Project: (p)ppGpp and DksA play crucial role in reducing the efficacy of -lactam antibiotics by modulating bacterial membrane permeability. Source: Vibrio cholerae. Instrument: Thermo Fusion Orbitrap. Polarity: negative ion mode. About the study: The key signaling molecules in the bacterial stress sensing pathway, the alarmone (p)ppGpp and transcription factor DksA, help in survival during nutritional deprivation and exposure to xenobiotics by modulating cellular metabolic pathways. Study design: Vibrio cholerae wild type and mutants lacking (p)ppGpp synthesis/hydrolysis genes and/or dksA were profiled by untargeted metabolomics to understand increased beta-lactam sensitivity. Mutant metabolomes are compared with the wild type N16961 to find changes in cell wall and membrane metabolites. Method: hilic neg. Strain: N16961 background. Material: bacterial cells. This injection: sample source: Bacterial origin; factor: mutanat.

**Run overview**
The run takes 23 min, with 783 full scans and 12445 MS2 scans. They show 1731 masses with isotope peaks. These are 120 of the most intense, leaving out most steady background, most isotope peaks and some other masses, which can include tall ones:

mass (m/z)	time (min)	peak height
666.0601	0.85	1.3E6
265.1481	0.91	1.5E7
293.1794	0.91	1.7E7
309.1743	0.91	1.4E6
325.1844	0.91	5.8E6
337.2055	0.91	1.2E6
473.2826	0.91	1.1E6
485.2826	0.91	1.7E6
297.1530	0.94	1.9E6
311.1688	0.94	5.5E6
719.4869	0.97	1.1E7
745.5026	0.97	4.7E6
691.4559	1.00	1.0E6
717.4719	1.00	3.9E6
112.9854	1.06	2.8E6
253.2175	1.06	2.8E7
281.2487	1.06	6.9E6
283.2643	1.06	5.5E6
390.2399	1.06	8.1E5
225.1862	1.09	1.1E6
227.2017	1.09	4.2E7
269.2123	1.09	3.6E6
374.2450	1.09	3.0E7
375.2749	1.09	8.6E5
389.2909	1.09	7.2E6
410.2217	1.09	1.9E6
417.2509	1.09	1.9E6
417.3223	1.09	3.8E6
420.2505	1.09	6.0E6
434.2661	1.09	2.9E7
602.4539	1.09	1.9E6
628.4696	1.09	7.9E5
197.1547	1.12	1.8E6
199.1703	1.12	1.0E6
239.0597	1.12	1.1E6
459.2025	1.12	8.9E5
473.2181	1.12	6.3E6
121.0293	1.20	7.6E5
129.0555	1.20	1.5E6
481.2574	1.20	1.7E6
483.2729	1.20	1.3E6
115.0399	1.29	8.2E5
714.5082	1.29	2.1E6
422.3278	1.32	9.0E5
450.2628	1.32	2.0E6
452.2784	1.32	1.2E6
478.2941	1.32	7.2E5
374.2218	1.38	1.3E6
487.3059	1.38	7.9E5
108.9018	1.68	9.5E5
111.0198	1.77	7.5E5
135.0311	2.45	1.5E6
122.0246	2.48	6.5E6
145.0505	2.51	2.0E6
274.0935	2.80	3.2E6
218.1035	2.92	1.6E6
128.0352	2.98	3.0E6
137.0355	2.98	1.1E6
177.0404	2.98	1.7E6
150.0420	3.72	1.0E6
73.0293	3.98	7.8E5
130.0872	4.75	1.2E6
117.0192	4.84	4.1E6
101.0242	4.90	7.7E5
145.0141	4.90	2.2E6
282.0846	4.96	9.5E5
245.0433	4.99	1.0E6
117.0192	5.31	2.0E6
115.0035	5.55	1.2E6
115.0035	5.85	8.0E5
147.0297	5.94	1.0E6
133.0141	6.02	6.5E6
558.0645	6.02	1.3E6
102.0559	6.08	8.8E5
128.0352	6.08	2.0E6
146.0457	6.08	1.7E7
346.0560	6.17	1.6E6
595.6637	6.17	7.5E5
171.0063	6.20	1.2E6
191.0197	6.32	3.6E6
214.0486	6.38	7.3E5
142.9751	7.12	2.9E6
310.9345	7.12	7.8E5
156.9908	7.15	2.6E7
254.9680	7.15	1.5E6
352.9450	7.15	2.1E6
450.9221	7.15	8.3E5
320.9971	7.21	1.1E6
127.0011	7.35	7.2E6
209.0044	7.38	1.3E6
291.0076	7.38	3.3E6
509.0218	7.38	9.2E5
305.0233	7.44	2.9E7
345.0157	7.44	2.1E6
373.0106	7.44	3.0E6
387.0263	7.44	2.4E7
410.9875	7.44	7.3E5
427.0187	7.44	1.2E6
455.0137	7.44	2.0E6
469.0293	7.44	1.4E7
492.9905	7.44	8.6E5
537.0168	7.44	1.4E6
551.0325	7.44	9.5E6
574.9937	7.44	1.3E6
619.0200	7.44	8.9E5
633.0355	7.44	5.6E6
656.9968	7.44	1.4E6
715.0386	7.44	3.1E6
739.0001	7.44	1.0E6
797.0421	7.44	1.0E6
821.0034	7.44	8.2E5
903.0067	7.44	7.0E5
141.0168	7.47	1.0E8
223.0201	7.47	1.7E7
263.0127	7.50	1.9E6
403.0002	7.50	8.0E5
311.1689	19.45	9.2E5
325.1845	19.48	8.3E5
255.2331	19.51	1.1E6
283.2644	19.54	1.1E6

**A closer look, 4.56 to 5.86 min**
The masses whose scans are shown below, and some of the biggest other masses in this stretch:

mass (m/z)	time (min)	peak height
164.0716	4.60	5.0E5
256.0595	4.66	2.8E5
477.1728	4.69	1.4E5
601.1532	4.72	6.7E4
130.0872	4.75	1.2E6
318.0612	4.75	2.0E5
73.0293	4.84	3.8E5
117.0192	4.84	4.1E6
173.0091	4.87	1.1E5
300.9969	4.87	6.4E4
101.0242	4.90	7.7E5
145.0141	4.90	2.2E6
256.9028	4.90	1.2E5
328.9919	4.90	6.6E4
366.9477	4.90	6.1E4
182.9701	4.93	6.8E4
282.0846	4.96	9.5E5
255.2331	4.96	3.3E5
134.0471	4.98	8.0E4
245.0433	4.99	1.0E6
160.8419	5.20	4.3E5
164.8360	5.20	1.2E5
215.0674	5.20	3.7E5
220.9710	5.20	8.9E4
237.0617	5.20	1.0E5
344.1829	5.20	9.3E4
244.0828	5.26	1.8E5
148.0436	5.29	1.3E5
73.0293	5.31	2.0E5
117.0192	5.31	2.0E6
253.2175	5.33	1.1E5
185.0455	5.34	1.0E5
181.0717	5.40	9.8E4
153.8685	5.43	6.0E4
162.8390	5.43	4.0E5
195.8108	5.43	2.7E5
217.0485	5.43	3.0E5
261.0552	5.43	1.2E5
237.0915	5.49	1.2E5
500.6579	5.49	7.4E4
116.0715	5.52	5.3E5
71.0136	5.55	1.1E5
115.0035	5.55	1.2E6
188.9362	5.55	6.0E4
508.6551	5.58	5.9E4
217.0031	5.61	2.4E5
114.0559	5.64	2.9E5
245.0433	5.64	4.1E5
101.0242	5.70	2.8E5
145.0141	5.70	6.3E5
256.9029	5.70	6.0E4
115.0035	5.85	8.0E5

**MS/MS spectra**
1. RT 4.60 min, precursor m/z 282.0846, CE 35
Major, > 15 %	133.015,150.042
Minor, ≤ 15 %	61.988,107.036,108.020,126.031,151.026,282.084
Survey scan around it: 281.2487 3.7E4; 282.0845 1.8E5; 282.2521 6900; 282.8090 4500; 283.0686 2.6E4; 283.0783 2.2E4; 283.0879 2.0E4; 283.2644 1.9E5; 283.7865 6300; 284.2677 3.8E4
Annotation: Putatively Guanosine (C10H13N5O5, [M-H]-): Nc1nc(=O)c2ncn(C3OC(CO)C(O)C3O)c2[nH]1. Belongs to Nucleosides, nucleotides, and analogues > Purine nucleosides.
Peaks: m/z 107.036 C4H3N4-; m/z 108.020 C4H2N3O-; m/z 126.031 C4H4N3O2-; m/z 150.042 C5H4N5O- (*n1cnc2c(=O)nc(N)[nH]c21); m/z 282.084 C10H12N5O5- (precursor)

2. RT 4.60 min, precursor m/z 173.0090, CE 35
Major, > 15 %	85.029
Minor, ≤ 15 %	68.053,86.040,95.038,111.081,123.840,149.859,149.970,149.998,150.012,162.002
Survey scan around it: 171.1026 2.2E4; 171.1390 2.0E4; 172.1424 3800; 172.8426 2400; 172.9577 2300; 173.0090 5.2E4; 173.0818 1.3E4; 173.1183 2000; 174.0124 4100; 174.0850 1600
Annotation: The ion is C6H5O6-. Likely class: Carboxylic acids and derivatives.
Peaks: m/z 85.029 C4H5O2- (C2O4 lost)

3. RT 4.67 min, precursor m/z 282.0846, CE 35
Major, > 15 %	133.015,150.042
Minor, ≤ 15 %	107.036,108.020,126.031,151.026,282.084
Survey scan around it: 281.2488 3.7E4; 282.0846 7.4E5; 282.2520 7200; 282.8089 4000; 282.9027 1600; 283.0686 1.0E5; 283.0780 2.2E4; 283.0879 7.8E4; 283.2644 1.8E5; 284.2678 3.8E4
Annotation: Putatively Guanosine (C10H13N5O5, [M-H]-): Nc1nc(=O)c2ncn(C3OC(CO)C(O)C3O)c2[nH]1. Compound class: Purine nucleosides.
Peaks: m/z 107.036 C4H3N4-; m/z 108.020 C4H2N3O-; m/z 126.031 C4H4N3O2-; m/z 150.042 C5H4N5O- (*n1cnc2c(=O)nc(N)[nH]c21); m/z 282.084 C10H12N5O5- (precursor)

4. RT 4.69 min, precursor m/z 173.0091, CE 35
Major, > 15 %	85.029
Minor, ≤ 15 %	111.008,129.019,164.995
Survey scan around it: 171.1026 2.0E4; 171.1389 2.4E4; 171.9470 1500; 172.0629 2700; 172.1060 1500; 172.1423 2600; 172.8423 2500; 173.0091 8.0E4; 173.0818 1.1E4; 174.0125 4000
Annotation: The ion is C6H5O6-. Likely class: Carboxylic acids and derivatives.
Peaks: m/z 85.029 C4H5O2- (C2O4 lost); m/z 111.008 C5H3O3- (CH2O3 lost); m/z 129.019 C5H5O4- (CO2 lost)

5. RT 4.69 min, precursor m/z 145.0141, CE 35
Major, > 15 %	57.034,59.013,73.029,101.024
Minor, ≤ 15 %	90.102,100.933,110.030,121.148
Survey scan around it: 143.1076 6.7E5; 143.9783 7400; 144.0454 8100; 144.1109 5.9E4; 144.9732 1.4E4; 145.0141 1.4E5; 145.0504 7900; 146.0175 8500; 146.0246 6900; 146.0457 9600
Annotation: The ion is C5H5O5-.
Peaks: m/z 57.034 C3H5O- (C2O4 lost); m/z 59.013 C2H3O2- (C3H2O3 lost); m/z 73.029 C3H5O2- (C2O3 lost); m/z 101.024 C4H5O3- (CO2 lost)

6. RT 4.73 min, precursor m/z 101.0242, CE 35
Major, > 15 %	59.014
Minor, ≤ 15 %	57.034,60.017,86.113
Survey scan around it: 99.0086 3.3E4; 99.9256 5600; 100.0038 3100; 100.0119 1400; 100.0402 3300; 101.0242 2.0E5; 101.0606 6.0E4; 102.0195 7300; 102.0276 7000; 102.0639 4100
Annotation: Comes out with scan 5, which has this ion among its fragments, so it may be a piece broken off in the ion source. From this scan alone: The ion is C4H5O3-.
Peaks: m/z 57.034 C3H5O- (CO2 lost); m/z 59.014 C2H3O2- (C2H2O lost)

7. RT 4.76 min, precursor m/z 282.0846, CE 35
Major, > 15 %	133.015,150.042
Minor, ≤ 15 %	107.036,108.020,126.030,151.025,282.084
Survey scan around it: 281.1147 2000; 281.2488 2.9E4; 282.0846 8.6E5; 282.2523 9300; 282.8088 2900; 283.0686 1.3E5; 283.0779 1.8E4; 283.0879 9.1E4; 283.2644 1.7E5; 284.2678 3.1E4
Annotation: C10H13N5O5, seen as [M-H]-. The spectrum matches Guanosine, Nc1nc(=O)c2ncn(C3OC(CO)C(O)C3O)c2[nH]1 (MSI level 2). Compound class: Purine nucleosides.
Peaks: m/z 107.036 C4H3N4-; m/z 108.020 C4H2N3O-; m/z 126.030 C4H4N3O2-; m/z 150.042 C5H4N5O- (*n1cnc2c(=O)nc(N)[nH]c21); m/z 282.084 C10H12N5O5- (precursor)

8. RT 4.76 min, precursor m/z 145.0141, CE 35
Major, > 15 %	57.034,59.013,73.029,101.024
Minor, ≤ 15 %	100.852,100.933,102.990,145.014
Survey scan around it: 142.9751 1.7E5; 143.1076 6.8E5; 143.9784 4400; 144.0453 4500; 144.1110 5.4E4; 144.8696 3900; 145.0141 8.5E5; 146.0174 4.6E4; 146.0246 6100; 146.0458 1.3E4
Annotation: Ion C5H5O5-, likely [M-H]- of C5H6O5; structure open.
Possible structures for C5H6O5 [M-H]- (probability): Alpha-ketoglutaric acid, O=C(O)CCC(=O)C(=O)O 50%; Acetonedicarboxylic acid, O=C(O)CC(=O)CC(=O)O 20%; something else 30%
Peaks: m/z 57.034 C3H5O- (C2O4 lost); m/z 59.013 C2H3O2- (C3H2O3 lost); m/z 73.029 C3H5O2- (C2O3 lost); m/z 101.024 C4H5O3- (CO2 lost); m/z 145.014 C5H5O5- (precursor)

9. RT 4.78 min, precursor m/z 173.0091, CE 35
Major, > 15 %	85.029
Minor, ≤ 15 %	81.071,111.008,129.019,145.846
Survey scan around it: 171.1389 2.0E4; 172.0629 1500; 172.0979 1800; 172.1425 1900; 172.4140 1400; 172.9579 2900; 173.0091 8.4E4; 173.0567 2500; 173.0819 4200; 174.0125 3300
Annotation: The ion is C6H5O6-. Likely class: Carboxylic acids and derivatives.
Peaks: m/z 85.029 C4H5O2- (C2O4 lost); m/z 111.008 C5H3O3- (CH2O3 lost); m/z 129.019 C5H5O4- (CO2 lost)

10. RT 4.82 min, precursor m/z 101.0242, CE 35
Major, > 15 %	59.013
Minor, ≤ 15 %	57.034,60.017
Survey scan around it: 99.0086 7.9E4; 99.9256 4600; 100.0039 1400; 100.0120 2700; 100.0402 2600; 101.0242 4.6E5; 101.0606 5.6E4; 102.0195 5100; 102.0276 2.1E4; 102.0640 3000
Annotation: Appears at about the same time as scan 8, which has this ion among its fragments, so it may be a piece broken off in the ion source. From this scan alone: The ion is C4H5O3-.
Peaks: m/z 57.034 C3H5O- (CO2 lost); m/z 59.013 C2H3O2- (C2H2O lost)

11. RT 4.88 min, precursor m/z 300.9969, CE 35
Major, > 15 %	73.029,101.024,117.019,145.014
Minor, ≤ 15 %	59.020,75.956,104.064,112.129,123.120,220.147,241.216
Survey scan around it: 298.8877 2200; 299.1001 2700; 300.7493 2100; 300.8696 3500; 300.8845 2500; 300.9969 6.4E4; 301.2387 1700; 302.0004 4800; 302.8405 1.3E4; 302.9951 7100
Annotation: Candidate ion formulas, none certain: C7H10O11P-, score 0.91. The first would be C7H11O11P as [M-H]-. If C7H10O11P-: fragment formulas: 145.014 C5H5O5-, 117.019 C4H5O4-, 101.024 C4H5O3-, 73.029 C3H5O2-.

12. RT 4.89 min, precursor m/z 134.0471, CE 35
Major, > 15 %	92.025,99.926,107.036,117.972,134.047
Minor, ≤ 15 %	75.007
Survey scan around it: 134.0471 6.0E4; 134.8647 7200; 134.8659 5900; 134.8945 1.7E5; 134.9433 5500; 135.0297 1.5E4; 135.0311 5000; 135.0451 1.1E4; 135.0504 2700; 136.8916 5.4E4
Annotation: Ion C5H4N5-, likely [M-H]- of C5H5N5; structure open.
Possible structures for C5H5N5 [M-H]- (probability): Adenine, Nc1nc[nH]c2ncnc1-2 32%; something else 68%
Peaks: m/z 92.025 C4H2N3- (CH2N2 lost); m/z 107.036 C4H3N4- (HCN lost); m/z 134.047 C5H4N5- (precursor)

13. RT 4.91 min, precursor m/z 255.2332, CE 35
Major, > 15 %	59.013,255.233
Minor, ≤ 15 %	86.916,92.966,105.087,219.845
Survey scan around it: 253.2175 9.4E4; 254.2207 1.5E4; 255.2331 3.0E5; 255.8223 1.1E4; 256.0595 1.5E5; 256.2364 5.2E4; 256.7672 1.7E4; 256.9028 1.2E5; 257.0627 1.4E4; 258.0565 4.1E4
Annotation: The ion is C16H31O2-.
Possible structures for C16H32O2 [M-H]- (probability): tetradecan-2-yl acetate, CCCCCCCCCCCCC(C)OC(C)=O 4%; Tetradecyl acetate, CCCCCCCCCCCCCCOC(C)=O 4%; tetradecan-6-yl acetate, CCCCCCCCC(CCCCC)OC(C)=O 3%; something else 89%
Peaks: m/z 59.013 C2H3O2-; m/z 255.233 C16H31O2- (precursor)

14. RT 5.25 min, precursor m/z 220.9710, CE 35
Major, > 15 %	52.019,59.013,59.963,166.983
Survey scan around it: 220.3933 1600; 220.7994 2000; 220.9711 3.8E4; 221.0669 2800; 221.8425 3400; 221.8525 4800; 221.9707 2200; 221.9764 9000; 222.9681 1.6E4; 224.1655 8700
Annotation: Likely inorganic or metal-containing ion. A better scan would help confirm this.

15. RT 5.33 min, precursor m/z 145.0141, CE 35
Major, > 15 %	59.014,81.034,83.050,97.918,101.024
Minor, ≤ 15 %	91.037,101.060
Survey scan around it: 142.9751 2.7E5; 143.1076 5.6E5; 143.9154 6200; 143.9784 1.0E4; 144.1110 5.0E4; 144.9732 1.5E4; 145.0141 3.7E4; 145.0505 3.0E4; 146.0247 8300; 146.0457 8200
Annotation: The ion is C5H5O5-.
Peaks: m/z 59.014 C2H3O2- (C3H2O3 lost); m/z 101.024 C4H5O3- (CO2 lost)

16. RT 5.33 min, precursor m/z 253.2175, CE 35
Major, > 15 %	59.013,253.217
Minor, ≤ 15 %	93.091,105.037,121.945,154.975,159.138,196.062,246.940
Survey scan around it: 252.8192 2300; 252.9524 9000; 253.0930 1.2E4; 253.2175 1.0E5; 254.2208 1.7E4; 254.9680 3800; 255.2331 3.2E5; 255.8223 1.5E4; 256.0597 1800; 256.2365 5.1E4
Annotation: The ion is C16H29O2-.
Possible structures for C16H30O2 [M-H]- (probability): 11Z-Tetradecenyl acetate, CCC=CCCCCCCCCCCOC(C)=O 15%; something else 85%
Peaks: m/z 59.013 C2H3O2-; m/z 159.138 C9H19O2- (C7H10 lost); m/z 253.217 C16H29O2- (precursor)

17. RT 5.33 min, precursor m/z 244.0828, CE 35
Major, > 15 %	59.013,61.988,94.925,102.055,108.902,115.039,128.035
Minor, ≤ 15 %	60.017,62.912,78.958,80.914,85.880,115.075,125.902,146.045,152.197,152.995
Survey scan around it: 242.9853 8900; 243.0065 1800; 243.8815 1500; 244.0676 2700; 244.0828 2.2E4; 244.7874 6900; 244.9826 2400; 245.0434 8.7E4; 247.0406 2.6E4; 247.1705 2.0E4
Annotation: The ion is C10H14NO6-. Likely class: Carboxylic acids and derivatives.
Peaks: m/z 59.013 C2H3O2-; m/z 102.055 C4H8NO2-; m/z 115.039 C5H7O3-; m/z 128.035 C5H6NO3-; m/z 146.045 C5H8NO4- (C5H6O2 lost)

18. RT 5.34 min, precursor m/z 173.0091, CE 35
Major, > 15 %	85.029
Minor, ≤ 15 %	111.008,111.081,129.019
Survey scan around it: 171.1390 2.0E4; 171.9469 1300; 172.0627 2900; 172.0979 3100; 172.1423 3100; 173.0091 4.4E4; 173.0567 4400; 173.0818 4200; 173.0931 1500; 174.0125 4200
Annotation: The ion is C6H5O6-. Likely class: Carboxylic acids and derivatives.
Peaks: m/z 85.029 C4H5O2- (C2O4 lost); m/z 111.008 C5H3O3- (CH2O3 lost); m/z 129.019 C5H5O4- (CO2 lost)

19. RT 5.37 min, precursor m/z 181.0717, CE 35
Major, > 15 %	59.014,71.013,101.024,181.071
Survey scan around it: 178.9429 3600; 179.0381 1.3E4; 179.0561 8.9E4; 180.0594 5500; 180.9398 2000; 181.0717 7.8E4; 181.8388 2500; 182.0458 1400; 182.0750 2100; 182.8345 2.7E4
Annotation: The ion is C6H13O6-. Possibly formed in the source.
Peaks: m/z 59.014 C2H3O2-; m/z 71.013 C3H3O2-; m/z 101.024 C4H5O3-; m/z 181.071 C6H13O6- (precursor)

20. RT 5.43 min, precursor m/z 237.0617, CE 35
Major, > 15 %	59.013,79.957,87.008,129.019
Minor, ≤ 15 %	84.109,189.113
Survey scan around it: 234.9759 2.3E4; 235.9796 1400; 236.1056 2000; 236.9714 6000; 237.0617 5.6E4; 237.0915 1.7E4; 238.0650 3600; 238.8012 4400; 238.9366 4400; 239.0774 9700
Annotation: The ion is C8H13O8-.
Possible structures (probability): 3-Deoxy-manno-oct-2-ulosonic acid, O=C(O)C1(O)CC(O)C(O)C(C(O)CO)O1 as [M-H]- 16%; O=C(O)C(=O)CC(O)C(O)C(O)C(O)CO as [M-H]- 12%; 2,3,4,5-tetrahydroxy-6-methyloxane-2-carbaldehyde, CC1OC(O)(C=O)C(O)C(O)C1O as [M+HCOO]- 6%; [(3S,4R,6S)-3,4,5-trihydroxy-6-methyloxan-2-yl] formate, CC1OC(OC=O)C(O)C(O)C1O as [M+HCOO]- 3%; something else 63%
Peaks: m/z 59.013 C2H3O2-; m/z 87.008 C3H3O3-; m/z 129.019 C5H5O4-

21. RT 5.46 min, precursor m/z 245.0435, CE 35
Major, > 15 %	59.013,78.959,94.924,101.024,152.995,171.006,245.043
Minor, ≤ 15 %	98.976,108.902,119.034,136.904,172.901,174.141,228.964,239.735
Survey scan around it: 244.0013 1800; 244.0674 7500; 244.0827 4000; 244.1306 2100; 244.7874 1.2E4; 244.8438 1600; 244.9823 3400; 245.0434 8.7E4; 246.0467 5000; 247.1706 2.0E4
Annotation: The ion is C6H14O8P-. Likely class: Organic phosphoric acids and derivatives.
Peaks: m/z 59.013 C2H3O2-; m/z 78.959 O3P-; m/z 101.024 C4H5O3-; m/z 119.034 C4H7O4-; m/z 152.995 C3H6O5P- (C3H8O3 lost); m/z 171.006 C3H8O6P- (C3H6O2 lost); m/z 245.043 C6H14O8P- (precursor)

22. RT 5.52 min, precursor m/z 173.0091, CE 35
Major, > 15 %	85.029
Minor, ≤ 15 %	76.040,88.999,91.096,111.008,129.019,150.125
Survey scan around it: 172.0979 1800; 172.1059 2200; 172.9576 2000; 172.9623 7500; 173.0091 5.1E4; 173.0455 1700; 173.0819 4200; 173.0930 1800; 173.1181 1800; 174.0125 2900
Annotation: The ion is C6H5O6-. Likely class: Carboxylic acids and derivatives.
Peaks: m/z 85.029 C4H5O2- (C2O4 lost); m/z 111.008 C5H3O3- (CH2O3 lost); m/z 129.019 C5H5O4- (CO2 lost)

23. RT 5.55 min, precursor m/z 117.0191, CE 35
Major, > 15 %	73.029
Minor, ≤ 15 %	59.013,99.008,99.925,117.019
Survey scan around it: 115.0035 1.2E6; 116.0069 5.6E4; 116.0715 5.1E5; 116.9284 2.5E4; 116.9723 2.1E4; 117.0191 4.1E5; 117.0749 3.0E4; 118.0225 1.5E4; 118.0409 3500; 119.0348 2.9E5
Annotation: The ion is C4H5O4-.
Peaks: m/z 59.013 C2H3O2- (C2H2O2 lost); m/z 73.029 C3H5O2- (CO2 lost); m/z 99.008 C4H3O3- (H2O lost); m/z 117.019 C4H5O4- (precursor)

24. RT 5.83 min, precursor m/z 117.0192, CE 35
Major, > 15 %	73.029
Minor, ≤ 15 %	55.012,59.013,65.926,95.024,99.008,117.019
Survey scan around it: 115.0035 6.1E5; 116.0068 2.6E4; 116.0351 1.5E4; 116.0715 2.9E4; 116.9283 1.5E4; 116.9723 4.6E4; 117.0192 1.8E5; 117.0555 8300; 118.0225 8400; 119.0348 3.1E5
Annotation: The ion is C4H5O4-.
Peaks: m/z 59.013 C2H3O2- (C2H2O2 lost); m/z 73.029 C3H5O2- (CO2 lost); m/z 99.008 C4H3O3- (H2O lost); m/z 117.019 C4H5O4- (precursor)

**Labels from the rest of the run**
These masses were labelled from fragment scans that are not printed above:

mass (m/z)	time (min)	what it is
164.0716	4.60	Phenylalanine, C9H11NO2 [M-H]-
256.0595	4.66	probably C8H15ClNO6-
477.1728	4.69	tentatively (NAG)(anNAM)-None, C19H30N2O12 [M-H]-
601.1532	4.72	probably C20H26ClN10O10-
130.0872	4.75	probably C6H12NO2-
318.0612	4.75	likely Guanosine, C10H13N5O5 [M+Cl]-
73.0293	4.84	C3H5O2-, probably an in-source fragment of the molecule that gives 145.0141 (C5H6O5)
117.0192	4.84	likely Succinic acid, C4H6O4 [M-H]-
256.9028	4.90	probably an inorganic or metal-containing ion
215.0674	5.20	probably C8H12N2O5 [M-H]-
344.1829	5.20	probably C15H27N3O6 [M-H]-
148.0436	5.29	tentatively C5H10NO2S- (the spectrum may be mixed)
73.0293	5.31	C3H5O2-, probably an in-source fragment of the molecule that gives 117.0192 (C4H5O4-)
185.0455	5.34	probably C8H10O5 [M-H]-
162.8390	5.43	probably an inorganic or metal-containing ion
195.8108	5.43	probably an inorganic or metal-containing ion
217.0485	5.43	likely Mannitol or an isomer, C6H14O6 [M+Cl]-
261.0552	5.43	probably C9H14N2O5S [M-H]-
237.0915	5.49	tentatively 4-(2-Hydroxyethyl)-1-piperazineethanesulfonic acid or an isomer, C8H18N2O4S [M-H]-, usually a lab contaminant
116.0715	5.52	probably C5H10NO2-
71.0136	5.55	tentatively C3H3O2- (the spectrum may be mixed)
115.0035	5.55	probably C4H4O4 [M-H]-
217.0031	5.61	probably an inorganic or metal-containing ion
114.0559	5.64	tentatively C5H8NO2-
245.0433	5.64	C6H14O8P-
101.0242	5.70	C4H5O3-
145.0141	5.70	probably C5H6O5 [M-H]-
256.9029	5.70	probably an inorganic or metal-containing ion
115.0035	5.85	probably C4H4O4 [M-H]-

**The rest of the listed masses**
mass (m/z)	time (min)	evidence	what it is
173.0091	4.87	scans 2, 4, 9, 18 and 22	C6H5O6-
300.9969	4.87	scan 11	unknown
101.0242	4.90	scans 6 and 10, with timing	C4H5O3-, probably an in-source fragment of the molecule that gives 145.0141 (C5H6O5)
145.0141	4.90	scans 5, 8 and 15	probably C5H6O5 [M-H]-
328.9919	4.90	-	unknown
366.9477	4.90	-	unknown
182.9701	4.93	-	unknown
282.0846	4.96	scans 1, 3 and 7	putatively Guanosine, C10H13N5O5 [M-H]-
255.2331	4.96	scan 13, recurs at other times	C16H31O2- (perhaps background, or a peak's tail)
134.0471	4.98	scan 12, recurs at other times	probably C5H5N5 [M-H]- (perhaps background, or a peak's tail)
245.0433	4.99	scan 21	C6H14O8P-
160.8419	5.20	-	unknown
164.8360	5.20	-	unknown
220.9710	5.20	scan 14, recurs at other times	probably an inorganic or metal-containing ion (perhaps background, or a peak's tail)
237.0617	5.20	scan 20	C8H13O8-
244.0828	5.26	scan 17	C10H14NO6-
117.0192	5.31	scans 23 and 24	C4H5O4-
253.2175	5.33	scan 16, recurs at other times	C16H29O2- (perhaps background, or a peak's tail)
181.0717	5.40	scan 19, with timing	probably [M-H]- of the molecule that gives 217.0485 (likely Mannitol or an isomer)
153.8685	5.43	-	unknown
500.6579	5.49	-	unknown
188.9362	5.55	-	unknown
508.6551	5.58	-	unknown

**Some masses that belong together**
- At 4.90 min, 3 masses probably come from one molecule, C5H6O5: 145.0141 [M-H]-, 73.0293 fragment and 101.0242 fragment.
- At 5.43 min, 2 masses probably come from one molecule, likely Mannitol or an isomer (C6H14O6): 217.0485 [M+Cl]- and 181.0717 [M-H]-.